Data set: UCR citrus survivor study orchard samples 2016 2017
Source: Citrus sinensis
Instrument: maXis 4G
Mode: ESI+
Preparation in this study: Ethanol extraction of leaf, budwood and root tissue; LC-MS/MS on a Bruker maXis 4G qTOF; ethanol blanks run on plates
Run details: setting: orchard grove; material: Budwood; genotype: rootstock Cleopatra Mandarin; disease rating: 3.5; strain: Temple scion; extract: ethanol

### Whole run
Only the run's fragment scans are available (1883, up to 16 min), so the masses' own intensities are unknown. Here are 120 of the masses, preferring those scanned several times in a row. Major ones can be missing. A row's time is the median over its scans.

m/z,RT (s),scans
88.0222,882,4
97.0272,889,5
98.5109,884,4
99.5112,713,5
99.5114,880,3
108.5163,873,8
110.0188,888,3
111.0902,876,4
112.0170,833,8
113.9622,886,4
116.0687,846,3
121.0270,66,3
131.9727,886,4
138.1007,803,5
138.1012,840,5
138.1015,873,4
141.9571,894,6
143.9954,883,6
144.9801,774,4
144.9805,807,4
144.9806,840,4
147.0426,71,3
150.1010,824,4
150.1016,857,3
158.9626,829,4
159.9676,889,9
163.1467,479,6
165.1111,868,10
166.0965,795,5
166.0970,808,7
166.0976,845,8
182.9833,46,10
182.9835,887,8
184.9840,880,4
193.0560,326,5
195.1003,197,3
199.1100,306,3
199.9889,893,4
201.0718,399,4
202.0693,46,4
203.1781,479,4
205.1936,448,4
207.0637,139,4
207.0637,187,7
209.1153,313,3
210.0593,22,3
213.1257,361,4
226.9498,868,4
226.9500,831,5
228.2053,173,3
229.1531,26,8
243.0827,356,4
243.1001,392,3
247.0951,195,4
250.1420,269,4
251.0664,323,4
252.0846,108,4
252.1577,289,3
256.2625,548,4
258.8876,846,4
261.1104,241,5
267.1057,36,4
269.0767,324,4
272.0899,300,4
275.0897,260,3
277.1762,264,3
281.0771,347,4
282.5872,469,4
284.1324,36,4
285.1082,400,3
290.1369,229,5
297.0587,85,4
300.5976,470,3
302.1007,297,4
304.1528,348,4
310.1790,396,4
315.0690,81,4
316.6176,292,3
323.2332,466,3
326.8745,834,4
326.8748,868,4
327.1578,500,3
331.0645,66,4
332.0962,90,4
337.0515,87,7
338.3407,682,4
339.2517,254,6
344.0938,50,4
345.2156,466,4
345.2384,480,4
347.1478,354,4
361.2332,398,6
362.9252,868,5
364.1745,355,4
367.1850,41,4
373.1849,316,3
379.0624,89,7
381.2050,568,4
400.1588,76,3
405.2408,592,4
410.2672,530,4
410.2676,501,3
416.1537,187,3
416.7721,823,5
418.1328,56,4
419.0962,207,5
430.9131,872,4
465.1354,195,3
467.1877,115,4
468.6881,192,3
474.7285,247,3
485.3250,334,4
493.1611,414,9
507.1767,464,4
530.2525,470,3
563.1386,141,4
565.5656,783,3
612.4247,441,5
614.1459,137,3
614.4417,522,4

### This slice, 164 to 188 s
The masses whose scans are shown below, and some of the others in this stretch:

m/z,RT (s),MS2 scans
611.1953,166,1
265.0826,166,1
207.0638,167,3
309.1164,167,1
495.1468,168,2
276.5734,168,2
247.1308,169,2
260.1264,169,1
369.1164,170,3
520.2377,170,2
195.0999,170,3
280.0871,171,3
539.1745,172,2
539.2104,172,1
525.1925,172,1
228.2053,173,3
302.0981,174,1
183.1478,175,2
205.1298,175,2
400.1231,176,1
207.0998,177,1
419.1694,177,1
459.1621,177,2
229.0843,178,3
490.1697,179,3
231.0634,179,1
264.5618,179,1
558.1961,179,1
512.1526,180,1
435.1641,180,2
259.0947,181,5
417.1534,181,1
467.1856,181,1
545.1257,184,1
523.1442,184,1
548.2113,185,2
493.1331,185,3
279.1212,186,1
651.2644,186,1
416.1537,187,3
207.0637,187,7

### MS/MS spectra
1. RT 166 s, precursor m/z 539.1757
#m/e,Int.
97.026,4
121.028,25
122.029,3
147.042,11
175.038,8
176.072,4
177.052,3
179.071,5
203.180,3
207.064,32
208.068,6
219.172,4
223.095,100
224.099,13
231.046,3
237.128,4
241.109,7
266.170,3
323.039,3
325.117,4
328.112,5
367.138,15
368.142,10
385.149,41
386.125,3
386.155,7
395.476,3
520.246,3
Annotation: C25H31O13+; most likely C25H30O13 as [M+H]+. No structure assigned.
Peak formulas, by exact mass:
121.028 C7H5O2+
147.042 C9H7O2+
175.038 C10H7O3+
207.064 C11H11O4+
223.095 C12H15O4+
367.138 C18H23O8+
385.149 C18H25O9+

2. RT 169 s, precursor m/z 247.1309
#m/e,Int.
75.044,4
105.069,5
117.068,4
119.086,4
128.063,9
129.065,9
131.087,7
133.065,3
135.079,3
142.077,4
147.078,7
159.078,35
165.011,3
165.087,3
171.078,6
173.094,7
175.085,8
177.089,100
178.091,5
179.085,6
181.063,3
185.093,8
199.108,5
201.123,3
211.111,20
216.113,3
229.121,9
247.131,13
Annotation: Tentative composition C15H19O3+.
Peak formulas, by exact mass:
75.044 C3H7O2+
105.069 C8H9+
147.078 C10H11O+
159.078 C11H11O+ (C4H8O2 lost)
171.078 C12H11O+ (C3H8O2 lost)
173.094 C12H13O+ (C3H6O2 lost)
177.089 C11H13O2+ (C4H6O lost)
179.085 C14H11+
185.093 C13H13O+ (C2H6O2 lost)
211.111 C15H15O+ (2 H2O lost)
229.121 C15H17O2+ (H2O lost)
247.131 C15H19O3+ precursor

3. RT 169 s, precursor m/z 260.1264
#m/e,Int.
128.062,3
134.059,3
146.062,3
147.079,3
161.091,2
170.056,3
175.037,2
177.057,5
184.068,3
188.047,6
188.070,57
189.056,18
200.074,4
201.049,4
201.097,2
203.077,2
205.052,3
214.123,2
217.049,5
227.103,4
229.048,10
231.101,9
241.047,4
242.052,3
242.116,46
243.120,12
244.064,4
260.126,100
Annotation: C15H18NO3+; most likely C15H17NO3 as [M+H]+. No structure assigned.
Peak formulas, by exact mass:
134.059 C8H8NO+
147.079 C10H11O+
175.037 C10H7O3+ (C5H11N lost)
188.070 C11H10NO2+ (C4H8O lost)
231.101 C14H15O3+ (CH3N lost)
242.116 C15H16NO2+ (H2O lost)
260.126 C15H18NO3+ precursor

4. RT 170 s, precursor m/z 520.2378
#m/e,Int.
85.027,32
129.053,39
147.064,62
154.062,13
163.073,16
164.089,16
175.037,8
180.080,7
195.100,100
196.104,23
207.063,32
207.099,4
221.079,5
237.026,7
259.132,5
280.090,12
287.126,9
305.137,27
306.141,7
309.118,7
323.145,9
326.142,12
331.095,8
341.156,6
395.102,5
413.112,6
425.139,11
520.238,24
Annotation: Tentatively C=CCc1cc(OC)c(OC2OC(COC3OC(C)C(O)C(O)C3O)C(O)C(O)C2O)c(OC)c1 or a related isomer (C23H34O12, [M+NH4]+).
Peak formulas, by exact mass:
85.027 C4H5O2+
129.053 C6H9O3+
147.064 C6H11O4+
163.073 C10H11O2+
164.089 C6H14NO4+
175.037 C10H7O3+
180.080 C13H10N+
195.100 C11H15O3+
207.063 C11H11O4+
207.099 C12H15O3+
221.079 C12H13O4+
259.132 C16H19O3+
323.145 C17H23O6+
326.142 C12H24NO9+
341.156 C17H25O7+
425.139 C20H25O10+
520.238 C23H38NO12+ precursor
Possible structures for C23H34O12 [M+NH4]+ (probability):
37% C=CCc1cc(OC)c(OC2OC(COC3OC(C)C(O)C(O)C3O)C(O)C(O)C2O)c(OC)c1
63% not listed

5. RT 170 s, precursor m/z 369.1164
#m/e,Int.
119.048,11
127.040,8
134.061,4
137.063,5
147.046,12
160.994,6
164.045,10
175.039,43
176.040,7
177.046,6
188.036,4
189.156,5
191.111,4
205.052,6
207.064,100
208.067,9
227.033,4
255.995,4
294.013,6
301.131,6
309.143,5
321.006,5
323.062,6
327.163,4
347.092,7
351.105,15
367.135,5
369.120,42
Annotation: C17H21O9+; most likely C17H20O9 as [M+H]+. No structure assigned.
Peak formulas, by exact mass:
119.048 C8H7O+
207.064 C11H11O4+
351.105 C17H19O8+ (H2O lost)

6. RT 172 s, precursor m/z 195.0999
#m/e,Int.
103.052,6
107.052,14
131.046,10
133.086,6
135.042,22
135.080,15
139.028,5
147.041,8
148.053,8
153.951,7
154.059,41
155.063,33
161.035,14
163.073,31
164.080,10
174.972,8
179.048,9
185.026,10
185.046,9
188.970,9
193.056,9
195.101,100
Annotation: Tentative composition C11H15O3+.

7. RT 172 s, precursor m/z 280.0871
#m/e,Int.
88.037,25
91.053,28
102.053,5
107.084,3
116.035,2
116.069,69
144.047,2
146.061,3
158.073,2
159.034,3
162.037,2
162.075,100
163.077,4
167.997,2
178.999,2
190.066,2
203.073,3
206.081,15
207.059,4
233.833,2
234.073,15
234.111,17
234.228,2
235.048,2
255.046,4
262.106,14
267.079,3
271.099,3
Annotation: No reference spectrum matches. No formula scored well. Low-mass fragments fit 116.069 C5H10NO2+, 102.053 C4H8NO2+, 88.037 C3H6NO2+.

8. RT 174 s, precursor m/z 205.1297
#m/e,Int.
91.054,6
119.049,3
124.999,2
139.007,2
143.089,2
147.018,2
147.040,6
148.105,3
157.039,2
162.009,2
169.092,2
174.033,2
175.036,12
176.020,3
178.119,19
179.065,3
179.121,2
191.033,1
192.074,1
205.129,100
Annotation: Tentative composition C10H18N2NaO+.

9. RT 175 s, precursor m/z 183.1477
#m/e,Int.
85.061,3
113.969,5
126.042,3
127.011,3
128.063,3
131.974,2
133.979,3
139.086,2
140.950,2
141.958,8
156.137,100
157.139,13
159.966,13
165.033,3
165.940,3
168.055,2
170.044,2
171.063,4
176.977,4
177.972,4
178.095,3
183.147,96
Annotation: C10H19N2O+; most likely C10H18N2O as [M+H]+. No structure assigned. This scan alone may not settle the call.
Peak formulas, by exact mass:
156.137 C9H18NO+ (HCN lost)
183.147 C10H19N2O+ precursor

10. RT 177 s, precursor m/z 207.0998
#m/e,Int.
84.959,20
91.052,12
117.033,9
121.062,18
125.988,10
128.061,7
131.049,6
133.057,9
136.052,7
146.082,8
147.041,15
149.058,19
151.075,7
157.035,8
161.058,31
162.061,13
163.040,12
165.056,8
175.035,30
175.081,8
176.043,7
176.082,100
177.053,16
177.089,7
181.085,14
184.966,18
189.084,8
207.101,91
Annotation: Composition C12H15O3+; not identified further. This scan alone may not settle the call.
Peak formulas, by exact mass:
91.052 C7H7+
117.033 C8H5O+ (C4H10O2 lost)
131.049 C9H7O+ (C3H8O2 lost)
149.058 C9H9O2+ (C3H6O lost)
161.058 C10H9O2+ (C2H6O lost)
177.053 C10H9O3+ (C2H6 lost)
177.089 C11H13O2+ (CH2O lost)
181.085 C10H13O3+ (C2H2 lost)
207.101 C12H15O3+ precursor
Possible structures for C12H16O4 [M+H-H2O]+ (probability):
17% 3,4,5-Trimethoxycinnamyl alcohol, COc1cc(C=CCO)cc(OC)c1OC
5% Acoramol, COc1cc(OC)c(OC)cc1C=CCO
78% not listed

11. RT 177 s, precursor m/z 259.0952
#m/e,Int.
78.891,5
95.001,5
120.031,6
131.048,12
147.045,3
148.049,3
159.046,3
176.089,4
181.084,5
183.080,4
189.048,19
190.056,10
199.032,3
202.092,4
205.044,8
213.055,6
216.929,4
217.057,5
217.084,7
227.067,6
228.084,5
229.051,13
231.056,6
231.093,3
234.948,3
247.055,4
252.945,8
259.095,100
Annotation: Composition C15H15O4+; not identified further. This scan alone may not settle the call.

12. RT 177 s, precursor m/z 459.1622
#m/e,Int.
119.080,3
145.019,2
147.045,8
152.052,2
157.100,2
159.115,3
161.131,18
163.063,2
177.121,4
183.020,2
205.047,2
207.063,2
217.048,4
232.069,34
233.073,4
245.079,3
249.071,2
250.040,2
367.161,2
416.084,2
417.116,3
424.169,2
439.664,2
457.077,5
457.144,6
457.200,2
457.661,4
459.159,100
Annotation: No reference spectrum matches. No formula scored well. Low-mass fragments fit 161.131 C12H17+, 157.100 C12H13+.

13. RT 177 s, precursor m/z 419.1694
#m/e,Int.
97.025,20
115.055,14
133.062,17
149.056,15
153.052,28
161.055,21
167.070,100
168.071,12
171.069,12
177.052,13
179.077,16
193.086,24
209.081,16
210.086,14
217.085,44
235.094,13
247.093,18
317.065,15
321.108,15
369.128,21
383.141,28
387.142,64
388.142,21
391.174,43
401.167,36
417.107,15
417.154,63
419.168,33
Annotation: Tentative composition C22H27O8+.
Peak formulas, by exact mass:
133.062 C9H9O+
153.052 C8H9O3+
167.070 C9H11O3+
177.052 C10H9O3+
209.081 C11H13O4+
217.085 C13H13O3+
235.094 C13H15O4+
247.093 C14H15O4+
317.065 C16H13O7+
321.108 C20H17O4+
369.128 C21H21O6+
387.142 C21H23O7+ (CH4O lost)
391.174 C21H27O7+ (CO lost)
419.168 C22H27O8+ precursor
Possible structures (probability):
35% syringaresinol, COc1cc(C2OCC3C(c4cc(OC)c(O)c(OC)c4)OCC23)cc(OC)c1O as [M+H]+
4% COc1cc(C2OC(c3cc(OC)c(O)c(OC)c3)C(CO)C2CO)cc(OC)c1O as [M+H-H2O]+
61% not listed

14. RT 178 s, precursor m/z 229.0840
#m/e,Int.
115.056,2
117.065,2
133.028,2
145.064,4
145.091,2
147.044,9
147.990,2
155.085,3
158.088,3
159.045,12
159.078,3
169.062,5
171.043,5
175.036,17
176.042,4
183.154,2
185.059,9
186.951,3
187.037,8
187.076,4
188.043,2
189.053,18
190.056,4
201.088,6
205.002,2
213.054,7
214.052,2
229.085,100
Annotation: Tentative composition C14H13O3+. Class: Coumarins and derivatives.
Peak formulas, by exact mass:
133.028 C8H5O2+ (C6H8O lost)
145.064 C10H9O+ (C4H4O2 lost)
155.085 C12H11+ (C2H2O3 lost)
159.078 C11H11O+ (C3H2O2 lost)
169.062 C12H9O+ (C2H4O2 lost)
171.043 C11H7O2+ (C3H6O lost)
175.036 C10H7O3+ (C4H6 lost)
185.059 C12H9O2+ (C2H4O lost)
187.037 C11H7O3+ (C3H6 lost)
189.053 C11H9O3+ (C3H4 lost)
201.088 C13H13O2+ (CO lost)
213.054 C13H9O3+ (CH4 lost)
229.085 C14H13O3+ precursor
Possible structures for C14H12O3 [M+H]+ (probability):
15% angenomalin, C=C(C)C1Cc2c(ccc3ccc(=O)oc23)O1
6% 2-prop-1-en-2-yl-2,3-dihydrofuro[2,3-g]chromen-6-one, C=C(C)C1Cc2cc3oc(=O)ccc3cc2O1
79% not listed

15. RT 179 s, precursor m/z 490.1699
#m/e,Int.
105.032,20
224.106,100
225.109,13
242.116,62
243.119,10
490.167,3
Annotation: Tentative composition C24H28NO10+.
Peak formulas, by exact mass:
105.032 C7H5O+
224.106 C15H14NO+
242.116 C15H16NO2+
490.167 C24H28NO10+ precursor

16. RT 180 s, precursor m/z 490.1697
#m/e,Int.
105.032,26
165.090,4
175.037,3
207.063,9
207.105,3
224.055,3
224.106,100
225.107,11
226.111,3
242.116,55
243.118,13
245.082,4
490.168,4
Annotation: Tentative composition C24H28NO10+.
Peak formulas, by exact mass:
105.032 C7H5O+
165.090 C10H13O2+
207.063 C11H11O4+
224.106 C15H14NO+
242.116 C15H16NO2+
490.168 C24H28NO10+ precursor

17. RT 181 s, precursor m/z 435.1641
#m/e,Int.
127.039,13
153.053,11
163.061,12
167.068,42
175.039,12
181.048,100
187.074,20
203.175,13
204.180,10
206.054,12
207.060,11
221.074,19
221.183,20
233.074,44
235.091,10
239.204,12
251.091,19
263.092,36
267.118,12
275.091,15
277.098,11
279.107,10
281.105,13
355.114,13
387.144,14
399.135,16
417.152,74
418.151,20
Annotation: [M+H]+ of C22H26O9; best candidate, uncertain: Ciwujiatone, COc1cc(C(=O)C2COC(c3cc(OC)c(O)c(OC)c3)C2CO)cc(OC)c1O.
Peak formulas, by exact mass:
127.039 C6H7O3+
153.053 C8H9O3+
167.068 C9H11O3+
175.039 C10H7O3+
181.048 C9H9O4+
187.074 C12H11O2+
251.091 C13H15O5+
267.118 C14H19O5+
275.091 C15H15O5+
279.107 C11H19O8+
355.114 C20H19O6+
387.144 C21H23O7+ (CH4O2 lost)
417.152 C22H25O8+ (H2O lost)
Possible structures for C22H26O9 [M+H]+ (probability):
55% Ciwujiatone, COc1cc(C(=O)C2COC(c3cc(OC)c(O)c(OC)c3)C2CO)cc(OC)c1O
45% not listed

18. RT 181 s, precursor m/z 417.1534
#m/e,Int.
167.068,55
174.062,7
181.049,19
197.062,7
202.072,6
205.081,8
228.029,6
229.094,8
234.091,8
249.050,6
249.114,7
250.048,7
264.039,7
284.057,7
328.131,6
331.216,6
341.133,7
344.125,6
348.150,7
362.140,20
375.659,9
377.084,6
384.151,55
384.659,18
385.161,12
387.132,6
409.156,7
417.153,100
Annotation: Composition C22H25O8+; not identified further. Another ion of the same compound would help confirm this.

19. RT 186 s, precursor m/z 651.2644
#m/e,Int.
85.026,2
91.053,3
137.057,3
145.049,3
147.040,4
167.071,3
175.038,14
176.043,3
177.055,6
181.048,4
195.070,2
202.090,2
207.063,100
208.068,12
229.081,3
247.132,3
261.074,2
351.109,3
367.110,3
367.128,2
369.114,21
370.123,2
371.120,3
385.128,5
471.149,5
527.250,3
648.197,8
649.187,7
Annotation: Tentative composition C32H43O14+.
Peak formulas, by exact mass:
175.038 C10H7O3+
207.063 C11H11O4+
369.114 C17H21O9+
471.149 C21H27O12+

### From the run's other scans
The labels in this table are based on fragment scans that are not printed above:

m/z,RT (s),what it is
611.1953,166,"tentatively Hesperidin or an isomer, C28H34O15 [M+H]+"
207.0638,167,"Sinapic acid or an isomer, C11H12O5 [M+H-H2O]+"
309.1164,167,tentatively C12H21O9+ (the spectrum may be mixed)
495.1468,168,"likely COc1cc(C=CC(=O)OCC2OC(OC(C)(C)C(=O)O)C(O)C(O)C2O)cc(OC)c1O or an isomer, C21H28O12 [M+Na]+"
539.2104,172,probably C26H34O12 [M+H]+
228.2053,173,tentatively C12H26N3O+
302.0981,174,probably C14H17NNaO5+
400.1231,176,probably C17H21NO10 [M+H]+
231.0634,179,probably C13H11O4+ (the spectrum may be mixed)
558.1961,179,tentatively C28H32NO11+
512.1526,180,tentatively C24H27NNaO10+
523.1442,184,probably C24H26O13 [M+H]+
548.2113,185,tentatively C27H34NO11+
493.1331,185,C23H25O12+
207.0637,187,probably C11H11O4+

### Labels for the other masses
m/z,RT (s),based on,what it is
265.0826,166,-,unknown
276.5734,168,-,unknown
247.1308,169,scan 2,tentatively C15H19O3+
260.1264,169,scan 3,probably C15H17NO3 [M+H]+
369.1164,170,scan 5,probably C17H20O9 [M+H]+
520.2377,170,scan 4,"tentatively C=CCc1cc(OC)c(OC2OC(COC3OC(C)C(O)C(O)C3O)C(O)C(O)C2O)c(OC)c1 or an isomer, C23H34O12 [M+NH4]+"
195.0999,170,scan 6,tentatively C11H15O3+
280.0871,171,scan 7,unknown
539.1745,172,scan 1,probably C25H30O13 [M+H]+
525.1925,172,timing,probably [M+Na]+ of the molecule that gives 520.2377 (C23H34O12)
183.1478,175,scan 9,probably C10H18N2O [M+H]+
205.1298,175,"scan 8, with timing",probably [M+Na]+ of the molecule that gives 183.1478 (C10H18N2O)
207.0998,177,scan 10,probably C12H15O3+
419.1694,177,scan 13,tentatively C22H27O8+
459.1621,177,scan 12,unknown
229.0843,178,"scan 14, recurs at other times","tentatively C14H13O3+ (perhaps background, or a peak's tail)"
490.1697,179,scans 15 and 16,tentatively C24H28NO10+
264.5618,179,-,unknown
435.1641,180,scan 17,"tentatively Ciwujiatone, C22H26O9 [M+H]+"
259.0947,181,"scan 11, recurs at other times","probably C15H15O4+ (perhaps background, or a peak's tail)"
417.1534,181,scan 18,probably C22H25O8+
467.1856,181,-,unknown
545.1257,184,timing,probably [M+Na]+ of the molecule that gives 523.1442 (C24H26O13)
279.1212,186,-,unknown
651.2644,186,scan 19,tentatively C32H43O14+
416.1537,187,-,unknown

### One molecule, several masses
- At 170 s, 2 masses probably come from one molecule, tentatively C=CCc1cc(OC)c(OC2OC(COC3OC(C)C(O)C(O)C3O)C(O)C(O)C2O)c(OC)c1 or an isomer (C23H34O12): 520.2377 [M+NH4]+ and 525.1925 [M+Na]+.
- At 175 s, 2 masses probably come from one molecule, C10H18N2O: 183.1478 [M+H]+ and 205.1298 [M+Na]+.
- At 184 s, 2 masses probably come from one molecule, C24H26O13: 523.1442 [M+H]+ and 545.1257 [M+Na]+.